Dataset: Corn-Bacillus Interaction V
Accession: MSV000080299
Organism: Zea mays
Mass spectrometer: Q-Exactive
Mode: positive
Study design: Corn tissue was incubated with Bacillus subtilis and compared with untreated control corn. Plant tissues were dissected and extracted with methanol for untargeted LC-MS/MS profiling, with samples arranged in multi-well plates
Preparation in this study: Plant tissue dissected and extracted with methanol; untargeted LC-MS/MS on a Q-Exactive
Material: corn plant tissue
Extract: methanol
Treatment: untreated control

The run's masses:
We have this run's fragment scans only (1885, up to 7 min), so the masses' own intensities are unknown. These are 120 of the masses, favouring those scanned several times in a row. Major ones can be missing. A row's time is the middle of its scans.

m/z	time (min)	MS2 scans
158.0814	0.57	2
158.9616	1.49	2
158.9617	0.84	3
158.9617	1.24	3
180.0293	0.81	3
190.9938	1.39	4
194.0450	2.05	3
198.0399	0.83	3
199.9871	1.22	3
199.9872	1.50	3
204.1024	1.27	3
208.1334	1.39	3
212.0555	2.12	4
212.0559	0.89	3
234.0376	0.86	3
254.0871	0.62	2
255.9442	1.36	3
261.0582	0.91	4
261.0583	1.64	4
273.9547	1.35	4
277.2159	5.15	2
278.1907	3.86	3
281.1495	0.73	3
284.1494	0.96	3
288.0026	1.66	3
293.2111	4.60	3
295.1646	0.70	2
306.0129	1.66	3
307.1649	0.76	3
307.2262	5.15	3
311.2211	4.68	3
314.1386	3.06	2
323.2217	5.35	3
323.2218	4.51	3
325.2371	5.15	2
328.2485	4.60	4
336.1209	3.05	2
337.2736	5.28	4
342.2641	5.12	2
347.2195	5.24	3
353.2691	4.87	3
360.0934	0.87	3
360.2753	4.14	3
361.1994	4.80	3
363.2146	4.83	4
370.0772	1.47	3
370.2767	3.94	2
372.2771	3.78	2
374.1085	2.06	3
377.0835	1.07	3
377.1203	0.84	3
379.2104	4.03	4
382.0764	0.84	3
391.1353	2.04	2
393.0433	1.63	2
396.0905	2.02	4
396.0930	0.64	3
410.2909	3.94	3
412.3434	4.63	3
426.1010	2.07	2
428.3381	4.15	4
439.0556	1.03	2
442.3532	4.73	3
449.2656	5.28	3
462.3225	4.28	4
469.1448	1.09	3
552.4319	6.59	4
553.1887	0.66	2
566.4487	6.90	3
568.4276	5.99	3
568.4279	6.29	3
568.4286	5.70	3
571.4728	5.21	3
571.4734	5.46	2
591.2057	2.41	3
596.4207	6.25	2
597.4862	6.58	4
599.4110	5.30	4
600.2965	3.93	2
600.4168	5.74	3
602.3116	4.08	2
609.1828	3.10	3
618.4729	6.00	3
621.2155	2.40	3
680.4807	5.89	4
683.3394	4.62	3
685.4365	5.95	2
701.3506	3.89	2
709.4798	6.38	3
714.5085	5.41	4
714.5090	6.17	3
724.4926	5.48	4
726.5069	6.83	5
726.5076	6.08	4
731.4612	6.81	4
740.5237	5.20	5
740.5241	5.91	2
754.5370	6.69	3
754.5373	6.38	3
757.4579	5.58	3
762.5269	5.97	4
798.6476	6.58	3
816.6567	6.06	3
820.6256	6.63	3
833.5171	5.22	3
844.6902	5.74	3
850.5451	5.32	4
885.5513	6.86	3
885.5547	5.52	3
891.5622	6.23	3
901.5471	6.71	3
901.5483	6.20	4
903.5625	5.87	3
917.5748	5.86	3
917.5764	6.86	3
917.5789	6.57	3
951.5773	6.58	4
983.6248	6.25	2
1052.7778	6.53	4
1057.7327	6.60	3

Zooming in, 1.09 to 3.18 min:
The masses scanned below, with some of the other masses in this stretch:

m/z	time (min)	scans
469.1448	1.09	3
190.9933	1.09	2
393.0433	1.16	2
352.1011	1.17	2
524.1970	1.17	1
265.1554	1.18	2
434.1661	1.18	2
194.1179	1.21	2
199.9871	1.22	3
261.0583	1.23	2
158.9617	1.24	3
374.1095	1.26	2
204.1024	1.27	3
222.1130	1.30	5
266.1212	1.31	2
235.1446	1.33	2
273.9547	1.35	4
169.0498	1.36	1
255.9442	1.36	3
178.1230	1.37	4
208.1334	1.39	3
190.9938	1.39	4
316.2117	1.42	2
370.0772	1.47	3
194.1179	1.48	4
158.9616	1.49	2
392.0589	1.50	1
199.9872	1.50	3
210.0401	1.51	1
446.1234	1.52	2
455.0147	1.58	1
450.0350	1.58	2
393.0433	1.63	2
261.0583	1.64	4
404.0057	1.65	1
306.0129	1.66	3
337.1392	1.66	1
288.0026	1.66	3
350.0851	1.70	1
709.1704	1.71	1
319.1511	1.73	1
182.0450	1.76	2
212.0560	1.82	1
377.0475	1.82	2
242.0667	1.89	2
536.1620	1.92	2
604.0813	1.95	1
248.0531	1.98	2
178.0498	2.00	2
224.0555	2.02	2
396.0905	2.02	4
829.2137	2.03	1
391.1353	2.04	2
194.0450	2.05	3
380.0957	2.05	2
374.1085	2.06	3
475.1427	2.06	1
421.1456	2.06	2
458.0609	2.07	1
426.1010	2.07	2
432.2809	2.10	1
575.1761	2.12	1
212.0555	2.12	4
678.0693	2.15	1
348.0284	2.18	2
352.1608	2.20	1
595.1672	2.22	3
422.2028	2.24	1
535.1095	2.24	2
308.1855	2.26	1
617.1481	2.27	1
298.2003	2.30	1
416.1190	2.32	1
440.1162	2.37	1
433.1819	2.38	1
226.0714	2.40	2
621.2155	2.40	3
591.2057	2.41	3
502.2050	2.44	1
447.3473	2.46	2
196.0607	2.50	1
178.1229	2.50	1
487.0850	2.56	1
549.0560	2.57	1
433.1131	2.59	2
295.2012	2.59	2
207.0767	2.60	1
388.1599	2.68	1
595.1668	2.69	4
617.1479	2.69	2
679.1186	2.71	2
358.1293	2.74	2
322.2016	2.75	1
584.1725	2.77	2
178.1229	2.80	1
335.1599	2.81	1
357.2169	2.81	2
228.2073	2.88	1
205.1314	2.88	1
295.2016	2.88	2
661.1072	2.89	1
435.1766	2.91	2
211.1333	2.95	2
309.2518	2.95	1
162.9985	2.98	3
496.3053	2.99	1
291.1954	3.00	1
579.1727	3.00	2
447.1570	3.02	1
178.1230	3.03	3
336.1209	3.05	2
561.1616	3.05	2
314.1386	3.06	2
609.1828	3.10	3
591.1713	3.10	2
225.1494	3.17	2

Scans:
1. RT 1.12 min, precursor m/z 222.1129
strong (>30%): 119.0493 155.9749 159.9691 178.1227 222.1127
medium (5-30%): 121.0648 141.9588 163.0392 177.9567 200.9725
The ion is C12H16NO3+.
Annotated peaks: 119.0493 = C8H7O+; 121.0648 = C8H9O+; 163.0392 = C9H7O3+; 178.1227 = C11H16NO+; 222.1127 = C12H16NO3+ precursor

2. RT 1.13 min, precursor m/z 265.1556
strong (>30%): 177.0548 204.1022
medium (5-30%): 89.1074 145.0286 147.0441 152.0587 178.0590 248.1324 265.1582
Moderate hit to Feruloylputrescine, COc1cc(C=CC(=O)NCCCCN)ccc1O; C14H20N2O3 as [M+H]+. The formula is firmer than the structure. Belongs to Phenylpropanoids and polyketides > Cinnamic acids and derivatives.
Annotated peaks: 89.1074 = C4H13N2+; 145.0286 = C9H5O2+; 147.0441 = C9H7O2+; 177.0548 = C10H9O3+

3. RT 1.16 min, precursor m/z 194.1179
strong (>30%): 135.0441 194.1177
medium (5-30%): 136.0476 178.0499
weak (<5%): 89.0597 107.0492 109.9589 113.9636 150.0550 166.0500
The ion is C11H16NO2+.
Annotated peaks: 107.0492 = C7H7O+; 135.0441 = C8H7O2+; 150.0550 = C8H8NO2+; 194.1177 = C11H16NO2+ precursor

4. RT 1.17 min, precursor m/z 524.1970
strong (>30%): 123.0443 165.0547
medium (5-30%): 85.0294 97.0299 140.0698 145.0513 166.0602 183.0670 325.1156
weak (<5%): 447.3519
Ion C21H34NO14+, likely [M+NH4]+ of C21H30O14; structure open. Likely class: Organooxygen compounds.
Annotated peaks: 85.0294 = C4H5O2+; 123.0443 = C7H7O2+; 165.0547 = C9H9O3+
Chance of each structure for C21H30O14 [M+NH4]+: 0.14 Perseitol Heptaacetate, CC(=O)OCC(OC(C)=O)C(OC(C)=O)C(OC(C)=O)C(OC(C)=O)C(COC(C)=O)OC(C)=O; 0.86 none of these

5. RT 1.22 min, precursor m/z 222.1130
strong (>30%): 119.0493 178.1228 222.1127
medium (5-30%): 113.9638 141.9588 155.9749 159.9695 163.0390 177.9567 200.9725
The ion is C12H16NO3+.
Annotated peaks: 119.0493 = C8H7O+; 163.0390 = C9H7O3+; 178.1228 = C11H16NO+; 222.1127 = C12H16NO3+ precursor

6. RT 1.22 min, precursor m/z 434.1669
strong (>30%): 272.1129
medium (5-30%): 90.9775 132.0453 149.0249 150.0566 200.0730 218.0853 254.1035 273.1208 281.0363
Ion C18H28NO11+, likely [M+H]+ of C18H27NO11; structure open.
Annotated peaks: 132.0453 = C8H6NO+; 254.1035 = C12H16NO5+; 272.1129 = C12H18NO6+; 273.1208 = C12H19NO6+•
Chance of each structure for C18H27NO11 [M+H]+: 0.11 O=C(O)c1ccccc1NCC(O)C(OC1OC(CO)C(O)C(O)C1O)C(O)CO (in silico); 0.06 O=C(O)c1ccccc1NCC(O)C(O)C(O)COC1OC(CO)C(O)C(O)C1O (in silico); 0.03 O=C(O)c1ccccc1NCC(O)C(O)C(CO)OC1OC(CO)C(O)C(O)C1O (in silico); 0.80 none of these

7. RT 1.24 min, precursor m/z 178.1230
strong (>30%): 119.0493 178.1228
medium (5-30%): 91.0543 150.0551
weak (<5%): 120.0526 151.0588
The ion is C11H16NO+.
Annotated peaks: 91.0543 = C7H7+; 119.0493 = C8H7O+; 178.1228 = C11H16NO+ precursor

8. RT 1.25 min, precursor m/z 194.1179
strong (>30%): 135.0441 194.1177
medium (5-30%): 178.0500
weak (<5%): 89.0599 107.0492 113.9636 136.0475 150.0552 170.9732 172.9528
The ion is C11H16NO2+.
Annotated peaks: 107.0492 = C7H7O+; 135.0441 = C8H7O2+; 150.0552 = C8H8NO2+; 194.1177 = C11H16NO2+ precursor

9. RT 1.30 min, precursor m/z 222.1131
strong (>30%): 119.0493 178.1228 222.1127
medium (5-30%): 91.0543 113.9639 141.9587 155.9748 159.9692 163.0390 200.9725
The ion is C12H16NO3+.
Annotated peaks: 91.0543 = C7H7+; 119.0493 = C8H7O+; 163.0390 = C9H7O3+; 178.1228 = C11H16NO+; 222.1127 = C12H16NO3+ precursor

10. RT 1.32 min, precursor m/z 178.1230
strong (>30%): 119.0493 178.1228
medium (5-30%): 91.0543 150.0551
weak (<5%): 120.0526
The ion is C11H16NO+.
Annotated peaks: 91.0543 = C7H7+; 119.0493 = C8H7O+; 178.1228 = C11H16NO+ precursor

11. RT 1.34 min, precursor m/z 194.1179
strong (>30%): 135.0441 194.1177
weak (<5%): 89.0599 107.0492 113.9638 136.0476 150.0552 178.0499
The ion is C11H16NO2+.
Annotated peaks: 107.0492 = C7H7O+; 135.0441 = C8H7O2+; 150.0552 = C8H8NO2+; 194.1177 = C11H16NO2+ precursor

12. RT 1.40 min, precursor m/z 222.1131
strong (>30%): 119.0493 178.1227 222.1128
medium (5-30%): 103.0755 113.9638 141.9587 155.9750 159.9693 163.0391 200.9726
The ion is C12H16NO3+.
Annotated peaks: 103.0755 = C5H11O2+; 119.0493 = C8H7O+; 163.0391 = C9H7O3+; 178.1227 = C11H16NO+; 222.1128 = C12H16NO3+ precursor

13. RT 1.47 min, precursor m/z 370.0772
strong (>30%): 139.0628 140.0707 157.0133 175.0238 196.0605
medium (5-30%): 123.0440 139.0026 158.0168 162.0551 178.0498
Ion C15H16NO10+, likely [M+H]+ of C15H15NO10; structure open.
Annotated peaks: 123.0440 = C7H7O2+; 139.0628 = C7H9NO2+•; 140.0707 = C7H10NO2+; 157.0133 = C6H5O5+; 162.0551 = C9H8NO2+; 175.0238 = C6H7O6+; 178.0498 = C9H8NO3+; 196.0605 = C9H10NO4+

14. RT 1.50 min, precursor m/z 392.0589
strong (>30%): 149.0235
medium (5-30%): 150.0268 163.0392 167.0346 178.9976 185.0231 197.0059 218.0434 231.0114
Elutes with scan 13, and the two masses fit one molecule, C15H15NO10, as [M+H]+ there and [M+Na]+ here. So this ion is probably C15H15NNaO10+.
Annotated peaks: 149.0235 = C8H5O3+; 163.0392 = C9H7O3+; 167.0346 = C8H7O4+; 197.0059 = C6H6NaO6+; 218.0434 = C9H9NNaO4+; 231.0114 = C6H8NaO8+

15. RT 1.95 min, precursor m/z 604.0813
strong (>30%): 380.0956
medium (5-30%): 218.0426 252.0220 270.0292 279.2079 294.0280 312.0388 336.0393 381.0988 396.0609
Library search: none. Formula candidates: C26H17F3N3O11+, score 0.17.

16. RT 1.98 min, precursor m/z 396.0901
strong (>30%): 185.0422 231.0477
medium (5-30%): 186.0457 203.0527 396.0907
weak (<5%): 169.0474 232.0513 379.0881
Likely DIMBOA + O-Hex, COc1ccc2c(c1)OC(OC1OC(CO)C(O)C(O)C1O)C(=O)N2O or a close isomer (C15H19NO10, [M+Na]+).
Annotated peaks: 169.0474 = C6H10NaO4+; 185.0422 = C6H10NaO5+; 203.0527 = C6H12NaO6+; 231.0477 = C7H12NaO7+; 396.0907 = C15H19NNaO10+ precursor

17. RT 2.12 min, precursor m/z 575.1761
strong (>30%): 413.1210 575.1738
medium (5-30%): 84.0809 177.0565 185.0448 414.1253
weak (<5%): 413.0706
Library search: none. No formula scored well. Mass differences fit C6H10O5 to 413.1210. Small ions: 84.0809 C5H10N+.

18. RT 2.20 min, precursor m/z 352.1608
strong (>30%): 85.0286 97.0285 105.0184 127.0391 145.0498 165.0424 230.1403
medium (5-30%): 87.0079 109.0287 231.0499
The ion is C14H26NO9+.
Annotated peaks: 85.0286 = C4H5O2+; 87.0079 = C3H3O3+; 97.0285 = C5H5O2+; 105.0184 = C3H5O4+; 109.0287 = C6H5O2+; 127.0391 = C6H7O3+; 145.0498 = C6H9O4+; 165.0424 = C8H7NO3+•; 230.1403 = C11H20NO4+

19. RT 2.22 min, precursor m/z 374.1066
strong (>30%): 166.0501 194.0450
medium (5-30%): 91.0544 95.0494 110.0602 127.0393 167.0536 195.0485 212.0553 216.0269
This mass peaks at the same time as that of scan 16, and the two masses fit one molecule, C15H19NO10, as [M+Na]+ there and [M+H]+ here. C15H19NO10, [M+H]+: DIMBOA + O-Hex or an isomer (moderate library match). COc1ccc2c(c1)OC(OC1OC(CO)C(O)C(O)C1O)C(=O)N2O. Class: Organic oxygen compounds / Organooxygen compounds.
Annotated peaks: 95.0494 = C6H7O+; 110.0602 = C6H8NO+; 166.0501 = C8H8NO3+; 194.0450 = C9H8NO4+; 212.0553 = C9H10NO5+

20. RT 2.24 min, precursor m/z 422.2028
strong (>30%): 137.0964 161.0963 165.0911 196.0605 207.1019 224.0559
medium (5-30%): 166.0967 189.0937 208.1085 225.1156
Best ion formula, uncertain: C18H32NO10+.
Annotated peaks: 137.0964 = C9H13O+; 161.0963 = C11H13O+; 165.0911 = C10H13O2+; 196.0605 = C9H10NO4+; 207.1019 = C12H15O3+; 208.1085 = C12H16O3+•; 224.0559 = C10H10NO5+; 225.1156 = C15H15NO+•

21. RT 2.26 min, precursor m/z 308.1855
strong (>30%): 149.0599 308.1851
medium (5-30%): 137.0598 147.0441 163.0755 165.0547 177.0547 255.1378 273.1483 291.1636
The ion is C17H26NO4+.
Annotated peaks: 137.0598 = C8H9O2+; 147.0441 = C9H7O2+; 149.0599 = C9H9O2+; 163.0755 = C10H11O2+; 165.0547 = C9H9O3+; 177.0547 = C10H9O3+; 255.1378 = C17H19O2+; 273.1483 = C17H21O3+; 308.1851 = C17H26NO4+ precursor

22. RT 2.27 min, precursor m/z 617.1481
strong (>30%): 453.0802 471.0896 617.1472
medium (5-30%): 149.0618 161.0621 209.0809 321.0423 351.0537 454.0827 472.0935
Likely 2''-O-rhamnosylisoorietin, CC1OC(OC2C(c3c(O)cc4oc(-c5ccc(O)c(O)c5)cc(=O)c4c3O)OC(CO)C(O)C2O)C(O)C(O)C1O or a close isomer (C27H30O15, [M+Na]+).
Annotated peaks: 209.0809 = C11H13O4+; 321.0423 = C9H14NaO11+; 351.0537 = C10H16NaO12+; 453.0802 = C21H18NaO10+; 471.0896 = C21H20NaO11+; 617.1472 = C27H30NaO15+ precursor

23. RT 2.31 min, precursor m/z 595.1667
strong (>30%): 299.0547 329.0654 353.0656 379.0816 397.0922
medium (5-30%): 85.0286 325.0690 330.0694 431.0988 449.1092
Appears at about the same time as scan 22, and together they fit one molecule, C27H30O15, as [M+Na]+ there and [M+H]+ here. The ion is then C27H31O15+.
Annotated peaks: 85.0286 = C4H5O2+; 299.0547 = C16H11O6+; 325.0690 = C18H13O6+; 329.0654 = C17H13O7+; 353.0656 = C19H13O7+; 397.0922 = C21H17O8+; 431.0988 = C21H19O10+; 449.1092 = C21H21O11+

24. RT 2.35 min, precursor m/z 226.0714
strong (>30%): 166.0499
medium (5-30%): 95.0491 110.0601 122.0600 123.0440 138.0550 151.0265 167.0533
Tentative: HDMBOA (C10H11NO5, [M+H]+), COc1ccc2c(c1)OC(O)C(=O)N2OC, or a close isomer. Class: Organoheterocyclic compounds > Benzoxazines.
Annotated peaks: 110.0601 = C6H8NO+; 122.0600 = C7H8NO+; 138.0550 = C7H8NO2+; 166.0499 = C8H8NO3+

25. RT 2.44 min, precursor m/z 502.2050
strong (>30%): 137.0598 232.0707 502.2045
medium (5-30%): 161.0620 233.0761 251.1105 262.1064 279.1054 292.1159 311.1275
The ion is C24H33NNaO9+. This ion alone may not settle the call.
Annotated peaks: 137.0598 = C8H9O2+; 232.0707 = C11H13NaO4+•; 279.1054 = C9H20NaO8+; 292.1159 = C13H19NNaO5+; 502.2045 = C24H33NNaO9+ precursor

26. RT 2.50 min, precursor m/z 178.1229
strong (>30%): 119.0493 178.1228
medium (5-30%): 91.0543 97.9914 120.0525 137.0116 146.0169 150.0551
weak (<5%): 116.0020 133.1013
The ion is C11H16NO+.
Annotated peaks: 91.0543 = C7H7+; 119.0493 = C8H7O+; 133.1013 = C10H13+; 178.1228 = C11H16NO+ precursor

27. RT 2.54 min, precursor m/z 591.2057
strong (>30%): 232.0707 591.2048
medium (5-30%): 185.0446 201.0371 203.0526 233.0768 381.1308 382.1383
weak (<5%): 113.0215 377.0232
Ion C27H36NaO13+, likely [M+Na]+ of C27H36O13; structure open.
Annotated peaks: 113.0215 = C3H6NaO3+; 185.0446 = C8H9O5+; 201.0371 = C6H10NaO6+; 203.0526 = C6H12NaO6+; 232.0707 = C11H13NaO4+•; 381.1308 = C20H22NaO6+; 382.1383 = C20H23NaO6+•; 591.2048 = C27H36NaO13+ precursor
Chance of each structure for C27H36O13 [M+Na]+: 0.46 Guaiacylglycerol beta-sinapyl ether 7-O-glucoside, COc1cc(C(OC2OC(CO)C(O)C(O)C2O)C(CO)Oc2c(OC)cc(C=CCO)cc2OC)ccc1O; 0.13 COc1cc(C=CCO)ccc1OC(CO)C(OC1OC(CO)C(O)C(O)C1O)c1cc(OC)c(O)c(OC)c1; 0.06 Citrusin B, COc1cc(C(O)C(CO)Oc2c(OC)cc(C=CCO)cc2OC)ccc1OC1OC(CO)C(O)C(O)C1O; 0.35 none of these

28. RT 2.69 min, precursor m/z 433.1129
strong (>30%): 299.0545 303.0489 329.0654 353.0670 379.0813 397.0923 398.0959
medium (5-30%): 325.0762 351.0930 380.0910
The ion is C21H21O10+. Likely class: Flavonoids.
Annotated peaks: 299.0545 = C16H11O6+; 303.0489 = C15H11O7+; 329.0654 = C17H13O7+; 353.0670 = C19H13O7+; 379.0813 = C21H15O7+; 380.0910 = C21H16O7+•; 397.0923 = C21H17O8+

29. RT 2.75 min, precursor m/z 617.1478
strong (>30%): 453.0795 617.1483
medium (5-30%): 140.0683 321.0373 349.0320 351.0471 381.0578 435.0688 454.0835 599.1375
Likely 2''-O-rhamnosylisoorietin, CC1OC(OC2C(c3c(O)cc4oc(-c5ccc(O)c(O)c5)cc(=O)c4c3O)OC(CO)C(O)C2O)C(O)C(O)C1O or a close isomer (C27H30O15, [M+Na]+).
Annotated peaks: 321.0373 = C16H10NaO6+; 349.0320 = C17H10NaO7+; 351.0471 = C17H12NaO7+; 381.0578 = C18H14NaO8+; 435.0688 = C21H16NaO9+; 453.0795 = C21H18NaO10+; 599.1375 = C27H28NaO14+; 617.1483 = C27H30NaO15+ precursor
Chance of each structure for C27H30O15 [M+Na]+: 0.32 2''-O-rhamnosylisoorietin, CC1OC(OC2C(c3c(O)cc4oc(-c5ccc(O)c(O)c5)cc(=O)c4c3O)OC(CO)C(O)C2O)C(O)C(O)C1O; 0.04 Orientin 2''-O-rhamnoside, CC1OC(OC2C(c3c(O)cc(O)c4c(=O)cc(-c5ccc(O)c(O)c5)oc34)OC(CO)C(O)C2O)C(O)C(O)C1O; 0.64 none of these

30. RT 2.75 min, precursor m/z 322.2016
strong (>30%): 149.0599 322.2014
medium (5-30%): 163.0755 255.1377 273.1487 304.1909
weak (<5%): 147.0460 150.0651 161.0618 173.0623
The ion is C18H28NO4+.
Annotated peaks: 149.0599 = C9H9O2+; 163.0755 = C10H11O2+; 255.1377 = C17H19O2+; 273.1487 = C17H21O3+; 304.1909 = C18H26NO3+; 322.2014 = C18H28NO4+ precursor

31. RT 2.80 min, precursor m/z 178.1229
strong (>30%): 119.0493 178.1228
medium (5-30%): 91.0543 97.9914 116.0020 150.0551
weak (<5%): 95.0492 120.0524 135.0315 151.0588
The ion is C11H16NO+.
Annotated peaks: 91.0543 = C7H7+; 95.0492 = C6H7O+; 119.0493 = C8H7O+; 178.1228 = C11H16NO+ precursor

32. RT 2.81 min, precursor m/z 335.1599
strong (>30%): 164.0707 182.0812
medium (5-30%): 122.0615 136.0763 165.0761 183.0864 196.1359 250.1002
The ion is C17H23N2O5+.
Annotated peaks: 136.0763 = C8H10NO+; 164.0707 = C9H10NO2+; 182.0812 = C9H12NO3+
Chance of each structure for C17H22N2O5 [M+H]+: 0.34 CC(=O)c1c(C)[nH]c(C(=O)N2CC3COCCC3(C(=O)O)C2)c1C; 0.66 none of these

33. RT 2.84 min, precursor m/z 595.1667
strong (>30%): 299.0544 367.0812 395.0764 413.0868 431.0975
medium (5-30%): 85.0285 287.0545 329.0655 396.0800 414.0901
Elutes with scan 29, and the two masses fit one molecule, C27H30O15, as [M+Na]+ there and [M+H]+ here. That would make the ion C27H31O15+.
Annotated peaks: 85.0285 = C4H5O2+; 287.0545 = C15H11O6+; 299.0544 = C16H11O6+; 329.0655 = C17H13O7+; 367.0812 = C20H15O7+; 413.0868 = C21H17O9+; 431.0975 = C21H19O10+

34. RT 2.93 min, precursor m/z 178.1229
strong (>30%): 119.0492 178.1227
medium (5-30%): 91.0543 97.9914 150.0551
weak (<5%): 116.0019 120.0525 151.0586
The ion is C11H16NO+.
Annotated peaks: 91.0543 = C7H7+; 119.0492 = C8H7O+; 178.1227 = C11H16NO+ precursor

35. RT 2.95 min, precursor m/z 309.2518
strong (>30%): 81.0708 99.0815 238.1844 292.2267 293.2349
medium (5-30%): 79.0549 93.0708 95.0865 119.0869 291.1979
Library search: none. Formula candidates: C16H34N2NaO2+, score 0.17. Mass differences fit NH3 to 292.2267. Small ions: 99.0815 C6H11O+, 95.0865 C7H11+, 93.0708 C7H9+, 81.0708 C6H9+, 79.0549 C6H7+.

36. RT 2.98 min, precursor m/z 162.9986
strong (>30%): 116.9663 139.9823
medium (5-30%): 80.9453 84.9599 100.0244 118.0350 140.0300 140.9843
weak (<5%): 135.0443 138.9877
Reads as inorganic or metal-containing ion.

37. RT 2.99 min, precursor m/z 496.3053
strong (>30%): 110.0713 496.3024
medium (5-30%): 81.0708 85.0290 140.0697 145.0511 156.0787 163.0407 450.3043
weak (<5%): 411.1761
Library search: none. No formula scored well. Small ions: 85.0290 C4H5O2+, 81.0708 C6H9+.

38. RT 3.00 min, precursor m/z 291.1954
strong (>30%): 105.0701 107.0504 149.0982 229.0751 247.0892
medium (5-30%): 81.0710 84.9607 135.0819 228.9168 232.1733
The ion is C18H27O3+.

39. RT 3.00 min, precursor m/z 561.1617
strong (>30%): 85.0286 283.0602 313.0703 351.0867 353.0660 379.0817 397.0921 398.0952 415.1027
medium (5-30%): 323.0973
cassiaoccidentalin A, CC1OC(c2c(O)cc3oc(-c4ccc(O)cc4)cc(=O)c3c2O)C(OC2OC(C)C(O)C(O)C2O)C(=O)C1O or a close isomer (C27H28O13, [M+H]+). Likely class: Flavonoids.
Annotated peaks: 85.0286 = C4H5O2+; 283.0602 = C16H11O5+; 313.0703 = C17H13O6+; 323.0973 = C12H19O10+; 351.0867 = C20H15O6+; 353.0660 = C19H13O7+; 379.0817 = C21H15O7+; 397.0921 = C21H17O8+; 415.1027 = C21H19O9+
Chance of each structure for C27H28O13 [M+H]+: 0.17 cassiaoccidentalin A, CC1OC(c2c(O)cc3oc(-c4ccc(O)cc4)cc(=O)c3c2O)C(OC2OC(C)C(O)C(O)C2O)C(=O)C1O; 0.04 CC1OC(c2c(O)cc(O)c3c(=O)cc(-c4ccc(O)cc4)oc23)C(OC2OC(C)C(O)C(O)C2O)C(=O)C1O; 0.79 none of these

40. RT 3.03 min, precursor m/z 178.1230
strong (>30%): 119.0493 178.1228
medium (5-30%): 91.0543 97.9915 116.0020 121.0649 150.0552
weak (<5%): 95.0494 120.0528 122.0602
The ion is C11H16NO+.
Annotated peaks: 91.0543 = C7H7+; 95.0494 = C6H7O+; 119.0493 = C8H7O+; 121.0649 = C8H9O+; 122.0602 = C7H8NO+; 178.1228 = C11H16NO+ precursor

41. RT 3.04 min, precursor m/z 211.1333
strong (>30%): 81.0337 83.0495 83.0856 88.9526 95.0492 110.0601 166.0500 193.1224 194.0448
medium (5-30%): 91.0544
The ion is C12H19O3+.

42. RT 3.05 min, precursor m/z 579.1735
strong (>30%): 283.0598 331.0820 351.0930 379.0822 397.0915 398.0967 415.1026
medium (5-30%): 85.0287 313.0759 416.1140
Tentatively isovitexin 2''-O-rhamnoside, CC1OC(OC2C(c3c(O)cc4oc(-c5ccc(O)cc5)cc(=O)c4c3O)OC(CO)C(O)C2O)C(O)C(O)C1O or a related isomer (C27H30O14, [M+H]+).
Annotated peaks: 85.0287 = C4H5O2+; 283.0598 = C16H11O5+; 313.0759 = C10H17O11+; 331.0820 = C17H15O7+; 351.0930 = C13H19O11+; 397.0915 = C21H17O8+; 415.1026 = C21H19O9+

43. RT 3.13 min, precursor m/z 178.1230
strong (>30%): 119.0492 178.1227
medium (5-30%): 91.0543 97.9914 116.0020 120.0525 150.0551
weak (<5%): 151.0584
The ion is C11H16NO+.
Annotated peaks: 91.0543 = C7H7+; 119.0492 = C8H7O+; 178.1227 = C11H16NO+ precursor

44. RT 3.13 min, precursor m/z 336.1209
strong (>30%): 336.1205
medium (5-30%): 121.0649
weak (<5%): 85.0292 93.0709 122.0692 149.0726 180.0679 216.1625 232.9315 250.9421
The ion is C15H23KNO5+. This ion alone may not settle the call.
Annotated peaks: 85.0292 = C4H5O2+; 93.0709 = C7H9+; 121.0649 = C8H9O+; 149.0726 = C8H14K+; 336.1205 = C15H23KNO5+ precursor

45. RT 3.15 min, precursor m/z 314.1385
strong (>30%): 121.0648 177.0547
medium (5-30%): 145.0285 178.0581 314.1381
[M+H]+ of feruloyltyramine (C18H19NO4); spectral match. COc1cc(C=CC(O)=NCCc2ccc(O)cc2)ccc1O. Belongs to Benzenoids / Phenols.
Annotated peaks: 121.0648 = C8H9O+; 145.0285 = C9H5O2+; 177.0547 = C10H9O3+; 314.1381 = C18H20NO4+ precursor

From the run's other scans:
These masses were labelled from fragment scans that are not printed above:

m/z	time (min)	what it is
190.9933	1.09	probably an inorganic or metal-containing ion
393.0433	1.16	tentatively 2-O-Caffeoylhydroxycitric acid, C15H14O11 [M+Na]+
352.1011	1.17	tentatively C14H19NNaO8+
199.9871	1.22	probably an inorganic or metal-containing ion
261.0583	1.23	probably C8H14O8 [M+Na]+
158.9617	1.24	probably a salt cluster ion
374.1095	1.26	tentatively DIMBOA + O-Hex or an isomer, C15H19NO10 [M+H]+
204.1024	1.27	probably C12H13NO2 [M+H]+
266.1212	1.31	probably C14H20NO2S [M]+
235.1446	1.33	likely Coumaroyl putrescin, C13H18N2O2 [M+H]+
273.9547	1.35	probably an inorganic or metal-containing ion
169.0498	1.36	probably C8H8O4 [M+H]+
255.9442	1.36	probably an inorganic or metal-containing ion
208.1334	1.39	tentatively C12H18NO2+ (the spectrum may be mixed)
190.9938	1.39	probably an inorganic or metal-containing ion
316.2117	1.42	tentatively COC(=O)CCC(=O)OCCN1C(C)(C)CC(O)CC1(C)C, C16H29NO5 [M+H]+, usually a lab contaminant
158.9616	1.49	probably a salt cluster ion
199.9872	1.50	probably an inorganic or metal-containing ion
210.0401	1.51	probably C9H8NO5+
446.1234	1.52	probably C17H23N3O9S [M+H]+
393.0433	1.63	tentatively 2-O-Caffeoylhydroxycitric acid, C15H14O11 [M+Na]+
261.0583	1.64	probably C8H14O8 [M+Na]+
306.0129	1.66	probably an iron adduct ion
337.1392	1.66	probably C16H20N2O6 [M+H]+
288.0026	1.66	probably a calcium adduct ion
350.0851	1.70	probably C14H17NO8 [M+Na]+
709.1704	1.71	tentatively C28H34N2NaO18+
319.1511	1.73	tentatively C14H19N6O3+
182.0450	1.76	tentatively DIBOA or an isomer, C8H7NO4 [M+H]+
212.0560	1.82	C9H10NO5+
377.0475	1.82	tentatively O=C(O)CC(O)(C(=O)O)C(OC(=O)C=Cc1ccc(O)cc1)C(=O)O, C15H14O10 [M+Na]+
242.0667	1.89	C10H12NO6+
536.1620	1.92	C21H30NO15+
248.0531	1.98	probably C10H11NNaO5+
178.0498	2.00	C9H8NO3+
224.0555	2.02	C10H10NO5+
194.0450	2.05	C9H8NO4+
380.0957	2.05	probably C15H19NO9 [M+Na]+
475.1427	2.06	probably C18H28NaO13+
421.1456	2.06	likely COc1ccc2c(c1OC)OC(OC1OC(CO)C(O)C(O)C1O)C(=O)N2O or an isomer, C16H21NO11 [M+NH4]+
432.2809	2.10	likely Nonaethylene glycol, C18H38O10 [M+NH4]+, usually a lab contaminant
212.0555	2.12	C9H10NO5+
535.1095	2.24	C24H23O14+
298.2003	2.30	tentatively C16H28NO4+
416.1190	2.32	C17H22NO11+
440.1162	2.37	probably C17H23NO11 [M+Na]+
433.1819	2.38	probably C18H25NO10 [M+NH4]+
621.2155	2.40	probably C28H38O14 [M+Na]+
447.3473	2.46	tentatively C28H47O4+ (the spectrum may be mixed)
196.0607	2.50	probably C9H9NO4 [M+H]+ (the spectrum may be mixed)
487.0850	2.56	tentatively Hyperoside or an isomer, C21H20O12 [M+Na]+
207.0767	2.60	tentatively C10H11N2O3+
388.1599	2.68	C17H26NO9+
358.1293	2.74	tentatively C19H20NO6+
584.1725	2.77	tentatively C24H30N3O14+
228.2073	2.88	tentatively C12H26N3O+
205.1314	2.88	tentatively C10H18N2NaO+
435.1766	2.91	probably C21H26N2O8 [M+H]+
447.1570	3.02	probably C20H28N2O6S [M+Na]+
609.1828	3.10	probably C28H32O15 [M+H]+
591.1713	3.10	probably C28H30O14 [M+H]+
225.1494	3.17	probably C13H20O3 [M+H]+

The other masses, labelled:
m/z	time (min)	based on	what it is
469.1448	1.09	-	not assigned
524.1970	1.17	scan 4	probably C21H30O14 [M+NH4]+
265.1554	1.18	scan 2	tentatively Feruloylputrescine or an isomer, C14H20N2O3 [M+H]+
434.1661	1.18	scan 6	probably C18H27NO11 [M+H]+
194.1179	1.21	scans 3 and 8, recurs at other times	C11H16NO2+ (perhaps background, or a peak's tail)
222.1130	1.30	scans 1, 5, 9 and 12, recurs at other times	C12H16NO3+ (perhaps background, or a peak's tail)
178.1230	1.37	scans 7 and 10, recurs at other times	C11H16NO+ (perhaps background, or a peak's tail)
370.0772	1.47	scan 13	probably C15H15NO10 [M+H]+
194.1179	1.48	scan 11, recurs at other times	C11H16NO2+ (perhaps background, or a peak's tail)
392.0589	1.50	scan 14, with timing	probably [M+Na]+ of the molecule that gives 370.0772 (C15H15NO10)
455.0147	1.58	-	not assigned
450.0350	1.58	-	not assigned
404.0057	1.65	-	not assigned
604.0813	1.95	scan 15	not assigned
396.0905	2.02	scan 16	likely DIMBOA + O-Hex or an isomer, C15H19NO10 [M+Na]+
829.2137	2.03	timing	probably [2M+Na]+ of the molecule that gives 421.1456 (C16H21NO11)
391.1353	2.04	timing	probably [M+NH4]+ of the molecule that gives 396.0905 (likely DIMBOA + O-Hex or an isomer)
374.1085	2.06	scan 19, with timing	probably [M+H]+ of the molecule that gives 396.0905 (likely DIMBOA + O-Hex or an isomer)
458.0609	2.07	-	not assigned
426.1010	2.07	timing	probably [M+Na]+ of the molecule that gives 421.1456 (C16H21NO11)
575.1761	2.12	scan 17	not assigned
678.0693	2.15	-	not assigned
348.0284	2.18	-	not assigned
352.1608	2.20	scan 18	C14H26NO9+
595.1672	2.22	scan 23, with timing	probably [M+H]+ of the molecule that gives 617.1481 (likely 2''-O-rhamnosylisoorietin or an isomer)
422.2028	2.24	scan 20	tentatively C18H32NO10+
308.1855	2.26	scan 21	C17H26NO4+
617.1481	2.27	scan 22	likely 2''-O-rhamnosylisoorietin or an isomer, C27H30O15 [M+Na]+
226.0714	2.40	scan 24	tentatively HDMBOA or an isomer, C10H11NO5 [M+H]+
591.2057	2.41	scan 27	probably C27H36O13 [M+Na]+
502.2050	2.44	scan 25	probably C24H33NNaO9+
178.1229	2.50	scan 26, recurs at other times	C11H16NO+ (perhaps background, or a peak's tail)
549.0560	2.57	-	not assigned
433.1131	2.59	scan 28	C21H21O10+
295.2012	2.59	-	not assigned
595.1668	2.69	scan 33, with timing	probably [M+H]+ of the molecule that gives 617.1479 (likely 2''-O-rhamnosylisoorietin or an isomer)
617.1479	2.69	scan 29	likely 2''-O-rhamnosylisoorietin or an isomer, C27H30O15 [M+Na]+
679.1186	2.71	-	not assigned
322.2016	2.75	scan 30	C18H28NO4+
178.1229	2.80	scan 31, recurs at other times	C11H16NO+ (perhaps background, or a peak's tail)
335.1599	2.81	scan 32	C17H23N2O5+
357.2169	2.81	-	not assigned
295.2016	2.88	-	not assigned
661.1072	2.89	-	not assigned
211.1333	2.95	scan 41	probably C12H19O3+
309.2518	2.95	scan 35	not assigned
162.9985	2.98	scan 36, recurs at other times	probably an inorganic or metal-containing ion (perhaps background, or a peak's tail)
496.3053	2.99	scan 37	not assigned
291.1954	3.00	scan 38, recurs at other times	probably C18H27O3+ (perhaps background, or a peak's tail)
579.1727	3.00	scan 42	tentatively isovitexin 2''-O-rhamnoside or an isomer, C27H30O14 [M+H]+
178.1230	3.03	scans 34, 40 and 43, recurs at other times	C11H16NO+ (perhaps background, or a peak's tail)
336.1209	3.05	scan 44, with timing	probably C15H23KNO5+, though it may just be [M+Na]+ of the molecule that gives 314.1386 (putatively feruloyltyramine)
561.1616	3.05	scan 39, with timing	cassiaoccidentalin A or an isomer, C27H28O13 [M+H]+, though it may just be [M+H-H2O]+ of the molecule that gives 579.1727 (tentatively isovitexin 2''-O-rhamnoside or an isomer)
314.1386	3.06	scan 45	putatively feruloyltyramine, C18H19NO4 [M+H]+

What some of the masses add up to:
- At 1.47 min, 2 masses probably come from one molecule, C15H15NO10: 370.0772 [M+H]+ and 392.0589 [M+Na]+.
- At 2.02 min, 3 masses probably come from one molecule, likely DIMBOA + O-Hex or an isomer (C15H19NO10): 396.0905 [M+Na]+, 374.1085 [M+H]+ and 391.1353 [M+NH4]+.
- At 2.06 min, 3 masses probably come from one molecule, likely COc1ccc2c(c1OC)OC(OC1OC(CO)C(O)C(O)C1O)C(=O)N2O or an isomer (C16H21NO11): 421.1456 [M+NH4]+, 426.1010 [M+Na]+ and 829.2137 [2M+Na]+.
- At 2.27 min, 2 masses probably come from one molecule, likely 2''-O-rhamnosylisoorietin or an isomer (C27H30O15): 617.1481 [M+Na]+ and 595.1672 [M+H]+.
- At 2.69 min, 2 masses probably come from one molecule, likely 2''-O-rhamnosylisoorietin or an isomer (C27H30O15): 617.1479 [M+Na]+ and 595.1668 [M+H]+.